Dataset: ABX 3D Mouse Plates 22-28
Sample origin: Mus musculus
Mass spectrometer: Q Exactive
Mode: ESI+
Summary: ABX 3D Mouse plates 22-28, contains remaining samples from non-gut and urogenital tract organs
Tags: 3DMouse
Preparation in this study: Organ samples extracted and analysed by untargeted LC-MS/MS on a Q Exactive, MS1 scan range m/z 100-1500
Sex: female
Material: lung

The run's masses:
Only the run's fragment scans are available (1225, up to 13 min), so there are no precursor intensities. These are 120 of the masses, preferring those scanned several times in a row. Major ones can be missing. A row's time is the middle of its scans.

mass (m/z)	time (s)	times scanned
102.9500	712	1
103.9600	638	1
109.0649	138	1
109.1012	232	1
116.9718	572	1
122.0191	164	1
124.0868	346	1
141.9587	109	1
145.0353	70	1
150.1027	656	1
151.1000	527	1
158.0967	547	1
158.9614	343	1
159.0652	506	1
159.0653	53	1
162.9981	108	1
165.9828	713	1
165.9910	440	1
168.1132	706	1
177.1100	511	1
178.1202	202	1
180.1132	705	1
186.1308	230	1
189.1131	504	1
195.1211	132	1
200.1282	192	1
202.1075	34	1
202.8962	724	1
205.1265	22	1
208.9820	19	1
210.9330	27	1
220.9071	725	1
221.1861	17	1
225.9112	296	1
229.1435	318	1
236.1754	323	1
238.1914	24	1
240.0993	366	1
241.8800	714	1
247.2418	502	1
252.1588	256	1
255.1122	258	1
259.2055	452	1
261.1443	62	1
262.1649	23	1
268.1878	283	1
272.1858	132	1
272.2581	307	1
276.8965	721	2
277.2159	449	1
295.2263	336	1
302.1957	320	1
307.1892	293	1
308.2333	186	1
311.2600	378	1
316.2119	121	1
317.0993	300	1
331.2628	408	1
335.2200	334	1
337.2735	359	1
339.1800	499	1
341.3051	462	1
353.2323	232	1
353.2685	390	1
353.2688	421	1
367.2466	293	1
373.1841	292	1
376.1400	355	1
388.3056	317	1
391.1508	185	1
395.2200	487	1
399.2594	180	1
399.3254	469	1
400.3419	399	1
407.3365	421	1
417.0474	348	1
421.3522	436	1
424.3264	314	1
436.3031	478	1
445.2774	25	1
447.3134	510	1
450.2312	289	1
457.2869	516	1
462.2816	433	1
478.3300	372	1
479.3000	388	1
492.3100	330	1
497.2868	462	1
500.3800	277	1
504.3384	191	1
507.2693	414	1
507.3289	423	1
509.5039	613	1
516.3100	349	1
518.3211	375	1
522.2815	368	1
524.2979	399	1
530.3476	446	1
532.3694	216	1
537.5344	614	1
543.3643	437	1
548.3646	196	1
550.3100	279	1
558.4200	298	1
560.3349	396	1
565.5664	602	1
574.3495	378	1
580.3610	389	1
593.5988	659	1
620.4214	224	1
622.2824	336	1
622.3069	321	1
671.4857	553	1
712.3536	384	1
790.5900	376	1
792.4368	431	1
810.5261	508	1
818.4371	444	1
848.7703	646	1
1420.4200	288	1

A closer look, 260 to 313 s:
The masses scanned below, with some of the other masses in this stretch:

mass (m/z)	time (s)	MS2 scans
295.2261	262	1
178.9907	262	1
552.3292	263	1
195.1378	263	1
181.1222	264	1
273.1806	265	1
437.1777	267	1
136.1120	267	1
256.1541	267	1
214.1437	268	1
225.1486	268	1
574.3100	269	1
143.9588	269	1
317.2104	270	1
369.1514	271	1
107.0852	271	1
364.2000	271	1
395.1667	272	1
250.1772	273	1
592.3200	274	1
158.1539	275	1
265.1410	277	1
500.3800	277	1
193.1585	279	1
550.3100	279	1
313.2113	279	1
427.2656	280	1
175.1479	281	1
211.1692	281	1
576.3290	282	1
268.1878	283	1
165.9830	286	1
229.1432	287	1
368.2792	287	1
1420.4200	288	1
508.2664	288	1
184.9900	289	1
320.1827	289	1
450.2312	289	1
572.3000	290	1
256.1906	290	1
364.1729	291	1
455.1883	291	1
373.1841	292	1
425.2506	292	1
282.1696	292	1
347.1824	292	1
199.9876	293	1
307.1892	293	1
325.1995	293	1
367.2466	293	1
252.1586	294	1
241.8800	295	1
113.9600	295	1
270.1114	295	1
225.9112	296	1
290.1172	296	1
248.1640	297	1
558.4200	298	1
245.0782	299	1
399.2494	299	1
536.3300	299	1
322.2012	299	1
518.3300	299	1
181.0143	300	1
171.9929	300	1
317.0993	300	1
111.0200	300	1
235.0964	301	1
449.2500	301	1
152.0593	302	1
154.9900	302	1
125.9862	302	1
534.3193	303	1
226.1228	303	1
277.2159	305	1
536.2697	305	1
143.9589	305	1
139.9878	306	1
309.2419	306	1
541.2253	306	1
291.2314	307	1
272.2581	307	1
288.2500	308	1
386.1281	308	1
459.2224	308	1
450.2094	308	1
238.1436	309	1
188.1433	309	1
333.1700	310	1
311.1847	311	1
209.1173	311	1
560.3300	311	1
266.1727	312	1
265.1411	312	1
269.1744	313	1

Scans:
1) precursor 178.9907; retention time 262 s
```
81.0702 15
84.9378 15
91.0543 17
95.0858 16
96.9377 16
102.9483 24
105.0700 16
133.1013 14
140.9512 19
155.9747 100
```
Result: Likely inorganic or metal-containing ion.

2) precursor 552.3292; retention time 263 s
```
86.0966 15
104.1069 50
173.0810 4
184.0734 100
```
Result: Tentatively the lipid LPC 18:2;O2 (C26H50NO9P, [M+H]+).
Assigned peaks:
  86.0966 C5H12N+
  104.1069 C5H14NO+
  173.0810 C8H13O4+
  184.0734 C5H15NO4P+

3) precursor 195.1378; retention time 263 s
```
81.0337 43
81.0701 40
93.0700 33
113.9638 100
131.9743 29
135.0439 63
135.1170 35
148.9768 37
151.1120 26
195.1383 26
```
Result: Composition C12H19O2+; not identified further.

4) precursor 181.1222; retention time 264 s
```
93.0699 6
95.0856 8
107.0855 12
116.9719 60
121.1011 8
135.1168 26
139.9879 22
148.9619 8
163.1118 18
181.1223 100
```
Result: Composition C11H17O2+; not identified further. May be an in-source fragment.

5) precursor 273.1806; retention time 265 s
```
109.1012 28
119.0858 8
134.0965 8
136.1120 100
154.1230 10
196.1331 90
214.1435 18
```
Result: C13H25N2O4+; most likely C13H21NO4 as [M+NH4]+. No structure assigned.
Assigned peaks:
  109.1012 C8H13+
  119.0858 C9H11+
  134.0965 C9H12N+
  136.1120 C9H14N+
  154.1230 C9H16NO+
  196.1331 C11H18NO2+
  214.1435 C11H20NO3+

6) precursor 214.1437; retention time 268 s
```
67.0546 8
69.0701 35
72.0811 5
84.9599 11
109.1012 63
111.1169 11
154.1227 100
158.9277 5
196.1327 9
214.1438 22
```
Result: Composition C11H20NO3+; not identified further.
Assigned peaks:
  67.0546 C5H7+
  69.0701 C5H9+
  72.0811 C4H10N+
  109.1012 C8H13+
  111.1169 C8H15+
  154.1227 C9H16NO+
  196.1327 C11H18NO2+
  214.1438 precursor

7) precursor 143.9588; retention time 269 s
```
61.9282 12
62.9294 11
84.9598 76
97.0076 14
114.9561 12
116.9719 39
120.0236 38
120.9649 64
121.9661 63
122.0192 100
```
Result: Likely inorganic or metal-containing ion.

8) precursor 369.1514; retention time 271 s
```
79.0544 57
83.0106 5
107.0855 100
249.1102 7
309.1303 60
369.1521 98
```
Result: C16H26NaO8+; most likely C16H26O8 as [M+Na]+. No structure assigned. Class: Carboxylic acids and derivatives.
Possible structures for C16H26O8 [M+Na]+ (probability):
  0.36 3,6,8-triacetyloxyoctyl acetate, CC(=O)OCCC(CCC(CCOC(C)=O)OC(C)=O)OC(C)=O
  0.07 [6-acetyloxy-2,5-bis(acetyloxymethyl)hexyl] acetate, CC(=O)OCC(CCC(COC(C)=O)COC(C)=O)COC(C)=O
  0.06 (3,5,6-triacetyloxy-2-methylheptyl) acetate, CC(=O)OCC(C)C(CC(OC(C)=O)C(C)OC(C)=O)OC(C)=O
  0.51 not listed
Assigned peaks:
  79.0544 C6H7+
  83.0106 C2H4NaO2+
  107.0855 C8H11+
  249.1102 C12H18NaO4+
  309.1303 C14H22NaO6+
  369.1521 precursor

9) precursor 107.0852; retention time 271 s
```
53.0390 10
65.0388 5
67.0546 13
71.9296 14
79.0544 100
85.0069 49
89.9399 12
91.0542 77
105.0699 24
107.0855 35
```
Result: Composition C8H11+; not identified further.
Possible structures for C8H12O [M+H-H2O]+ (probability):
  0.07 2,5-dimethylcyclohexa-2,4-dien-1-ol, CC1=CC=C(C)C(O)C1
  0.06 1,5-dimethylcyclohexa-2,4-dien-1-ol, CC1=CC=CC(C)(O)C1
  0.05 1,4-dimethylcyclohexa-2,4-dien-1-ol, CC1=CCC(C)(O)C=C1
  0.82 not listed
Assigned peaks:
  53.0390 C4H5+
  65.0388 C5H5+
  67.0546 C5H7+
  79.0544 C6H7+
  91.0542 C7H7+
  107.0855 precursor

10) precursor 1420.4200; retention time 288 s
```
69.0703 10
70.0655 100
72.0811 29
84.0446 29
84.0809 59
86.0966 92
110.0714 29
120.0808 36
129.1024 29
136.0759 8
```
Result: Small ions: 136.0759 C8H10NO+, 129.1024 C6H13N2O+, 120.0808 C8H10N+, 110.0714 C5H8N3+, 86.0966 C5H12N+, 84.0809 C5H10N+, 84.0446 C4H6NO+, 72.0811 C4H10N+, 70.0655 C4H8N+, 69.0703 C5H9+. No confident formula. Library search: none.

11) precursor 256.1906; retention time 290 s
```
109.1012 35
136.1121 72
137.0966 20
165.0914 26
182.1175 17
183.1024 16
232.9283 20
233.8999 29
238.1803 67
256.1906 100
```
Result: Composition C14H26NO3+; not identified further.
Assigned peaks:
  109.1012 C8H13+
  136.1121 C9H14N+
  137.0966 C9H13O+
  182.1175 C10H16NO2+
  183.1024 C10H15O3+
  238.1803 C14H24NO2+
  256.1906 precursor

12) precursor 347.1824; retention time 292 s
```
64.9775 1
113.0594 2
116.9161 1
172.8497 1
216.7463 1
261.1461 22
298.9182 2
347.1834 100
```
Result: Best ion formula, uncertain: C18H28NaO5+.
Assigned peaks:
  113.0594 C6H9O2+
  261.1461 C14H22NaO3+
  347.1834 precursor

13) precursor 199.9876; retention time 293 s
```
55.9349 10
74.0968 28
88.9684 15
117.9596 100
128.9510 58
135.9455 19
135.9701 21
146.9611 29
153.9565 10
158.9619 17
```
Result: Likely inorganic or metal-containing ion.

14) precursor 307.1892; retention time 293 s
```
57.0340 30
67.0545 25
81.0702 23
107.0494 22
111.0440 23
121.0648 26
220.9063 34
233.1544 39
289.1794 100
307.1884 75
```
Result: Mass differences fit H2O to 289.1794. Small ions: 121.0648 C8H9O+, 111.0440 C6H7O2+, 107.0494 C7H7O+, 81.0702 C6H9+, 67.0545 C5H7+, 57.0340 C3H5O+. No confident formula. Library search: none.

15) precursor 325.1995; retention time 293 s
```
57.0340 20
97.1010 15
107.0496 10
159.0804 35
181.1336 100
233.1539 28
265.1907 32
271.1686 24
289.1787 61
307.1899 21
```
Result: Best ion formula, uncertain: C18H29O5+. Another ion of the same compound would help confirm this.
Assigned peaks:
  57.0340 C3H5O+
  97.1010 C7H13+
  107.0496 C7H7O+
  159.0804 C11H11O+
  233.1539 C15H21O2+
  271.1686 C18H23O2+
  289.1787 C18H25O3+
  307.1899 C18H27O4+

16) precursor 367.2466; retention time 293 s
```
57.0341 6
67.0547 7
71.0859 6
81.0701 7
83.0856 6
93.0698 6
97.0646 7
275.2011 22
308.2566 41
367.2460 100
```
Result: Best ion formula, uncertain: C21H35O5+. This scan alone may not settle the call.
Assigned peaks:
  57.0341 C3H5O+
  67.0547 C5H7+
  71.0859 C5H11+
  81.0701 C6H9+
  83.0856 C6H11+
  93.0698 C7H9+
  97.0646 C6H9O+
  275.2011 C18H27O2+
  367.2460 precursor

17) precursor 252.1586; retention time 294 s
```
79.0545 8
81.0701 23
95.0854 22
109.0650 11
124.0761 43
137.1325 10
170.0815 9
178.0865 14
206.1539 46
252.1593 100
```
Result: Best ion formula, uncertain: C14H22NO3+.
Possible structures for C14H21NO3 [M+H]+ (probability):
  0.10 14-hydroxy-14-azadispiro[5.1.58.26]pentadecane-7,15-dione, O=C1N(O)C2(CCCCC2)C(=O)C12CCCCC2
  0.90 not listed
Assigned peaks:
  79.0545 C6H7+
  81.0701 C6H9+
  95.0854 C7H11+
  109.0650 C7H9O+
  124.0761 C7H10NO+
  137.1325 C10H17+
  170.0815 C8H12NO3+
  178.0865 C10H12NO2+
  206.1539 C13H20NO+
  252.1593 precursor

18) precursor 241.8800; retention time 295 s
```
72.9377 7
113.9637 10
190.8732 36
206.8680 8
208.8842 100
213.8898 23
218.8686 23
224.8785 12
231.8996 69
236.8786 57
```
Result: Likely inorganic or metal-containing ion.

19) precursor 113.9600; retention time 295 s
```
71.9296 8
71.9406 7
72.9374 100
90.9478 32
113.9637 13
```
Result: Likely inorganic or metal-containing ion.

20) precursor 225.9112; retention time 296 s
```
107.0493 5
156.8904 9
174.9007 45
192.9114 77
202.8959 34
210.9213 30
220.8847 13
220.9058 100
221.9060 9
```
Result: Likely inorganic or metal-containing ion.

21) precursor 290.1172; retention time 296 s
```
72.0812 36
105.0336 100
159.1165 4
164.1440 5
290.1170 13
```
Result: Best ion formula, uncertain: C19H16NO2+.
Assigned peaks:
  105.0336 C7H5O+
  290.1170 precursor

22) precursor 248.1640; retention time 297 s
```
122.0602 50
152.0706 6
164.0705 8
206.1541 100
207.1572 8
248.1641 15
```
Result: C15H22NO2+; most likely C15H21NO2 as [M+H]+. No structure assigned.
Assigned peaks:
  122.0602 C7H8NO+
  152.0706 C8H10NO2+
  164.0705 C9H10NO2+
  206.1541 C13H20NO+
  248.1641 precursor

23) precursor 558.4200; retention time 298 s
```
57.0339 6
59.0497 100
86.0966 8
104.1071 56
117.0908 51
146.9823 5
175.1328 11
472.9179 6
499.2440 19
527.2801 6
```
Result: Composition C27H60NO10+; not identified further. Class: Organooxygen compounds.
Assigned peaks:
  57.0339 C3H5O+
  59.0497 C3H7O+
  117.0908 C6H13O2+
  175.1328 C9H19O3+

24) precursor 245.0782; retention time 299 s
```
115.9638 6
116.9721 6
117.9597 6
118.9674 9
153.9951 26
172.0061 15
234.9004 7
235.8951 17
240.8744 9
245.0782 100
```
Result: Best ion formula, uncertain: C12H14NaO4+. This scan alone may not settle the call.

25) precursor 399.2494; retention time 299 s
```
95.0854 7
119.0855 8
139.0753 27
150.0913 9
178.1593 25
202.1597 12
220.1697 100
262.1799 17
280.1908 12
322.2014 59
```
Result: C20H35N2O6+; most likely C20H31NO6 as [M+NH4]+. No structure assigned. Another ion of the same compound would help confirm this.
Assigned peaks:
  95.0854 C7H11+
  119.0855 C9H11+
  139.0753 C8H11O2+
  150.0913 C9H12NO+
  178.1593 C12H20N+
  202.1597 C14H20N+
  220.1697 C14H22NO+
  262.1799 C16H24NO2+
  280.1908 C16H26NO3+
  322.2014 C18H28NO4+

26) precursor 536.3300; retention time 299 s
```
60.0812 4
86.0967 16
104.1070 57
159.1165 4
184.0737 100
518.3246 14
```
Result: Small ions: 104.1070 C5H14NO+, 86.0967 C5H12N+. No confident formula. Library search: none.

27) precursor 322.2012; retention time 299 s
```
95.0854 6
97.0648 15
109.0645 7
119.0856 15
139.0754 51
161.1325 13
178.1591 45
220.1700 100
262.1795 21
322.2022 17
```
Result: Best ion formula, uncertain: C18H28NO4+.
Assigned peaks:
  95.0854 C7H11+
  97.0648 C6H9O+
  109.0645 C7H9O+
  119.0856 C9H11+
  139.0754 C8H11O2+
  161.1325 C12H17+
  178.1591 C12H20N+
  220.1700 C14H22NO+
  262.1795 C16H24NO2+
  322.2022 precursor

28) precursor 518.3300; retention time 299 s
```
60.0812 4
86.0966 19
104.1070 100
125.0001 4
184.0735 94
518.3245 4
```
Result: Formula candidates: C24H49NNaO9+ 0.52. If right, neutral C24H49NO9, [M+Na]+. Assuming C24H49NNaO9+: assigned ions: 104.1070 C5H14NO+, 86.0966 C5H12N+, 60.0812 C3H10N+. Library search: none.

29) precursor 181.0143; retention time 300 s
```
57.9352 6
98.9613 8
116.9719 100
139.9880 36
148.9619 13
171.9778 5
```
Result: Likely inorganic or metal-containing ion.

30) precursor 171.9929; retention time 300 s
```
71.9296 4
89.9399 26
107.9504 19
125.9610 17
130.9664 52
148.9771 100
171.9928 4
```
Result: Likely inorganic or metal-containing ion.

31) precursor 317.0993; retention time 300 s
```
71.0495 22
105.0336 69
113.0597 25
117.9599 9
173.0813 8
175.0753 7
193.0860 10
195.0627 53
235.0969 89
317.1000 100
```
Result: Best ion formula, uncertain: C15H18NaO6+.
Assigned peaks:
  71.0495 C4H7O+
  105.0336 C7H5O+
  113.0597 C6H9O2+
  173.0813 C8H13O4+
  175.0753 C11H11O2+
  193.0860 C11H13O3+
  195.0627 C8H12NaO4+
  235.0969 C13H15O4+
  317.1000 precursor

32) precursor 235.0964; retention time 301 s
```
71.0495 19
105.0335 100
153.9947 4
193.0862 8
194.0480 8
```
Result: Composition C13H15O4+; not identified further.
Assigned peaks:
  71.0495 C4H7O+
  105.0335 C7H5O+
  193.0862 C11H13O3+

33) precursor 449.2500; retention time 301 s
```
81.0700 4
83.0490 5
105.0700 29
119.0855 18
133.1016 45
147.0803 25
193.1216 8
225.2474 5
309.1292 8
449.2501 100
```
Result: Best ion formula, uncertain: C23H38NaO7+. This scan alone may not settle the call.
Assigned peaks:
  81.0700 C6H9+
  83.0490 C5H7O+
  105.0700 C8H9+
  119.0855 C9H11+
  133.1016 C10H13+
  147.0803 C10H11O+
  193.1216 C12H17O2+
  449.2501 precursor

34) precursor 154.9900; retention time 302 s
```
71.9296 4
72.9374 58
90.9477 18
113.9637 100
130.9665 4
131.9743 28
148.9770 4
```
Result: Likely inorganic or metal-containing ion.

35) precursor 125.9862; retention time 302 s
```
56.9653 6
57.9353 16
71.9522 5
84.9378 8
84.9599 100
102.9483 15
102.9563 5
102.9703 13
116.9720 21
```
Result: Likely inorganic or metal-containing ion.

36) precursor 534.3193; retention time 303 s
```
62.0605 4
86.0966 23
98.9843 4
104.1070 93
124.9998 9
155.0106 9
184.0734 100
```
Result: Likely the lipid PC 18:2 (C26H48NO8P, [M+H]+).
Assigned peaks:
  62.0605 C2H8NO+
  86.0966 C5H12N+
  98.9843 H4O4P+
  104.1070 C5H14NO+
  124.9998 C2H6O4P+
  155.0106 C3H8O5P+
  184.0734 C5H15NO4P+

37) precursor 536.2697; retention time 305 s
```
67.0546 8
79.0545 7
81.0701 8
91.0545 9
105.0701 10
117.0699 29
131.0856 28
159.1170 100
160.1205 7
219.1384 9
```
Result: C24H42NO12+; most likely C24H38O12 as [M+NH4]+. No structure assigned. This scan alone may not settle the call.
Assigned peaks:
  67.0546 C5H7+
  79.0545 C6H7+
  81.0701 C6H9+
  91.0545 C7H7+
  105.0701 C8H9+
  117.0699 C9H9+
  131.0856 C10H11+
  159.1170 C12H15+
  219.1384 C14H19O2+

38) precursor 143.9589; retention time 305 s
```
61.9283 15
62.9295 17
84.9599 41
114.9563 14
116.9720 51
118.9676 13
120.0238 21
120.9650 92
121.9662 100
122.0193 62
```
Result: Likely inorganic or metal-containing ion.

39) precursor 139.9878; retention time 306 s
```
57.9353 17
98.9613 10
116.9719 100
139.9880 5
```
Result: Likely inorganic or metal-containing ion. This scan alone may not settle the call.

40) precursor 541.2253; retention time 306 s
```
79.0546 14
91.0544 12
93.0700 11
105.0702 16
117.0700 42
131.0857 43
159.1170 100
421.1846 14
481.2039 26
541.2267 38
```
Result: Comes out with scan 37, and the two masses fit one molecule, C24H38O12, as [M+NH4]+ there and [M+Na]+ here. So this ion is probably C24H38NaO12+.
Possible structures for C24H38O12 [M+Na]+ (probability):
  0.13 (3,5,7,9,11-pentaacetyloxy-10-methylundecyl) acetate, CC(=O)OCCC(CC(CC(CC(OC(C)=O)C(C)COC(C)=O)OC(C)=O)OC(C)=O)OC(C)=O
  0.09 CC(=O)OCCC(CC(CC(CC(CC(C)OC(C)=O)OC(C)=O)OC(C)=O)OC(C)=O)OC(C)=O (in silico)
  0.78 not listed
Assigned peaks:
  79.0546 C6H7+
  91.0544 C7H7+
  93.0700 C7H9+
  105.0702 C8H9+
  117.0700 C9H9+
  131.0857 C10H11+
  159.1170 C12H15+
  481.2039 C22H34NaO10+
  541.2267 precursor

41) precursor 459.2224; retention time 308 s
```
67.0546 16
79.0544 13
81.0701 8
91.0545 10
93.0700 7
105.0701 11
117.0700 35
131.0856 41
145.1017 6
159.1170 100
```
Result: Best ion formula, uncertain: C22H35O10+.
Assigned peaks:
  67.0546 C5H7+
  79.0544 C6H7+
  81.0701 C6H9+
  91.0545 C7H7+
  93.0700 C7H9+
  105.0701 C8H9+
  117.0700 C9H9+
  131.0856 C10H11+
  145.1017 C11H13+
  159.1170 C12H15+

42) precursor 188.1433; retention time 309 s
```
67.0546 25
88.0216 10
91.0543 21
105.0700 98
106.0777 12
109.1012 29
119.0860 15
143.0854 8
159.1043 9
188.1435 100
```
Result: Composition C13H18N+; not identified further. Class: Benzene and substituted derivatives.
Assigned peaks:
  67.0546 C5H7+
  91.0543 C7H7+
  105.0700 C8H9+
  106.0777 C8H10+•
  109.1012 C8H13+
  119.0860 C9H11+
  143.0854 C11H11+
  188.1435 precursor

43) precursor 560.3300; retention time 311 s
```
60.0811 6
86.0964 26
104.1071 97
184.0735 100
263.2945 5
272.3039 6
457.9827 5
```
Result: Composition C26H52NNaO8P+; not identified further. Another ion of the same compound would help confirm this.
Assigned peaks:
  60.0811 C3H10N+
  86.0964 C5H12N+
  104.1071 C5H14NO+

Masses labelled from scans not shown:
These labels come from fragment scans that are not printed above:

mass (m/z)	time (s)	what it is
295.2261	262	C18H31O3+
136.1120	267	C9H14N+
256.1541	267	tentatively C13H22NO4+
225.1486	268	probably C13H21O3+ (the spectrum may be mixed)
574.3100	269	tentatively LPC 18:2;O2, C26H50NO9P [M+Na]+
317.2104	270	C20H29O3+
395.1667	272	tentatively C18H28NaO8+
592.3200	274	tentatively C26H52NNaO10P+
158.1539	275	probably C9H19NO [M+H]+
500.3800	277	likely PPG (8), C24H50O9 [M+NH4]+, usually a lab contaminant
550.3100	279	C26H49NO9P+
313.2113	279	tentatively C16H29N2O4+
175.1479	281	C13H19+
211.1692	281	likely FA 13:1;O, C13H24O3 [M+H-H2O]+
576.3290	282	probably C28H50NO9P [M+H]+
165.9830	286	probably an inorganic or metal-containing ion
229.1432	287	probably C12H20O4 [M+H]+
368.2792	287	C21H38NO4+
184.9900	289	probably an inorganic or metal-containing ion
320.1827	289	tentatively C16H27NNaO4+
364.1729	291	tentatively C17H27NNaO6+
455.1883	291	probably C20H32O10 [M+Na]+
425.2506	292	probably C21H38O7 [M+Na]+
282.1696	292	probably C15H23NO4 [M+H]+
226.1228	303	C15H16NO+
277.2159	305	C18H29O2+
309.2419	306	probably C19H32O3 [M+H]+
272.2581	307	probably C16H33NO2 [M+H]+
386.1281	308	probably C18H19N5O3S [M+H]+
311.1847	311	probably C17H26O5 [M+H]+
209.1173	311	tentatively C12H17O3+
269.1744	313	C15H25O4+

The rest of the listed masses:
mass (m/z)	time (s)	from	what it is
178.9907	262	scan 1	probably an inorganic or metal-containing ion
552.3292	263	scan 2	tentatively LPC 18:2;O2, C26H50NO9P [M+H]+
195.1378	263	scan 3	probably C12H19O2+
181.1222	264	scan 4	probably C11H17O2+
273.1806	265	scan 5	probably C13H21NO4 [M+NH4]+
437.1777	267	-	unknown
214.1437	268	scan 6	C11H20NO3+
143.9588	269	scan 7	probably an inorganic or metal-containing ion
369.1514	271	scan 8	probably C16H26O8 [M+Na]+
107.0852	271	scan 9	C8H11+
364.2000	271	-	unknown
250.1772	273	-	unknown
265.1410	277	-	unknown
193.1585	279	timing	probably [M+H-2H2O]+ of the molecule that gives 211.1692 (likely FA 13:1;O)
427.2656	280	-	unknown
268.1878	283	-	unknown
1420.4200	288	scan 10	unknown
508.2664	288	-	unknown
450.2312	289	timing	probably [M+NH4]+ of the molecule that gives 455.1883 (C20H32O10)
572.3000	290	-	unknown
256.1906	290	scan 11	C14H26NO3+
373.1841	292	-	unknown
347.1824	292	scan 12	tentatively C18H28NaO5+
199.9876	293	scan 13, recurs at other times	probably an inorganic or metal-containing ion (perhaps background, or a peak's tail)
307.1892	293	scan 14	unknown
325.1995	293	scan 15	tentatively C18H29O5+
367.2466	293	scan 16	tentatively C21H35O5+
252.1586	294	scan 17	tentatively C14H22NO3+
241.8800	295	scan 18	probably an inorganic or metal-containing ion
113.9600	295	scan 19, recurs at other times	probably an inorganic or metal-containing ion (perhaps background, or a peak's tail)
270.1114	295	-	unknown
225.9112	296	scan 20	probably an inorganic or metal-containing ion
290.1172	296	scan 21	tentatively C19H16NO2+
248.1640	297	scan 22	probably C15H21NO2 [M+H]+
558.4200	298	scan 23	C27H60NO10+
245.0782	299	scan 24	tentatively C12H14NaO4+
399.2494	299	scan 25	probably C20H31NO6 [M+NH4]+
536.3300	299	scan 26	unknown
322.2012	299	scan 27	tentatively C18H28NO4+
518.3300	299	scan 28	unknown
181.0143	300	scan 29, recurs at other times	probably an inorganic or metal-containing ion (perhaps background, or a peak's tail)
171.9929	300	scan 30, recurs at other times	probably an inorganic or metal-containing ion (perhaps background, or a peak's tail)
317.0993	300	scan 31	tentatively C15H18NaO6+
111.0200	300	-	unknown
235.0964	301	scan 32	C13H15O4+
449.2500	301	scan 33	tentatively C23H38NaO7+
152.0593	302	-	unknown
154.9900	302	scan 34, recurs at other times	probably an inorganic or metal-containing ion (perhaps background, or a peak's tail)
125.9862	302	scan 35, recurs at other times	probably an inorganic or metal-containing ion (perhaps background, or a peak's tail)
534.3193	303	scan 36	likely PC 18:2, C26H48NO8P [M+H]+
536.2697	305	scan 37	probably C24H38O12 [M+NH4]+
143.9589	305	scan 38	probably an inorganic or metal-containing ion
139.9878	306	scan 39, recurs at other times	probably an inorganic or metal-containing ion (perhaps background, or a peak's tail)
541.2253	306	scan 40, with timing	probably [M+Na]+ of the molecule that gives 536.2697 (C24H38O12)
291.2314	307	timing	probably [M+H-H2O]+ of the molecule that gives 309.2419 (C19H32O3)
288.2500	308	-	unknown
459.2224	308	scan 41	tentatively C22H35O10+
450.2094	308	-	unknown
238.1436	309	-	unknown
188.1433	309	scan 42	C13H18N+
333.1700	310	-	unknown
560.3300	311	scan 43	probably C26H52NNaO8P+
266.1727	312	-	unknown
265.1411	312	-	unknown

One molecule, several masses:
- At 281 s, 2 masses probably come from one molecule, likely FA 13:1;O (C13H24O3): 211.1692 [M+H-H2O]+ and 193.1585 [M+H-2H2O]+.
- At 291 s, 2 masses probably come from one molecule, C20H32O10: 455.1883 [M+Na]+ and 450.2312 [M+NH4]+.
- At 305 s, 2 masses probably come from one molecule, C24H38O12: 536.2697 [M+NH4]+ and 541.2253 [M+Na]+.
- At 306 s, 2 masses probably come from one molecule, C19H32O3: 309.2419 [M+H]+ and 291.2314 [M+H-H2O]+.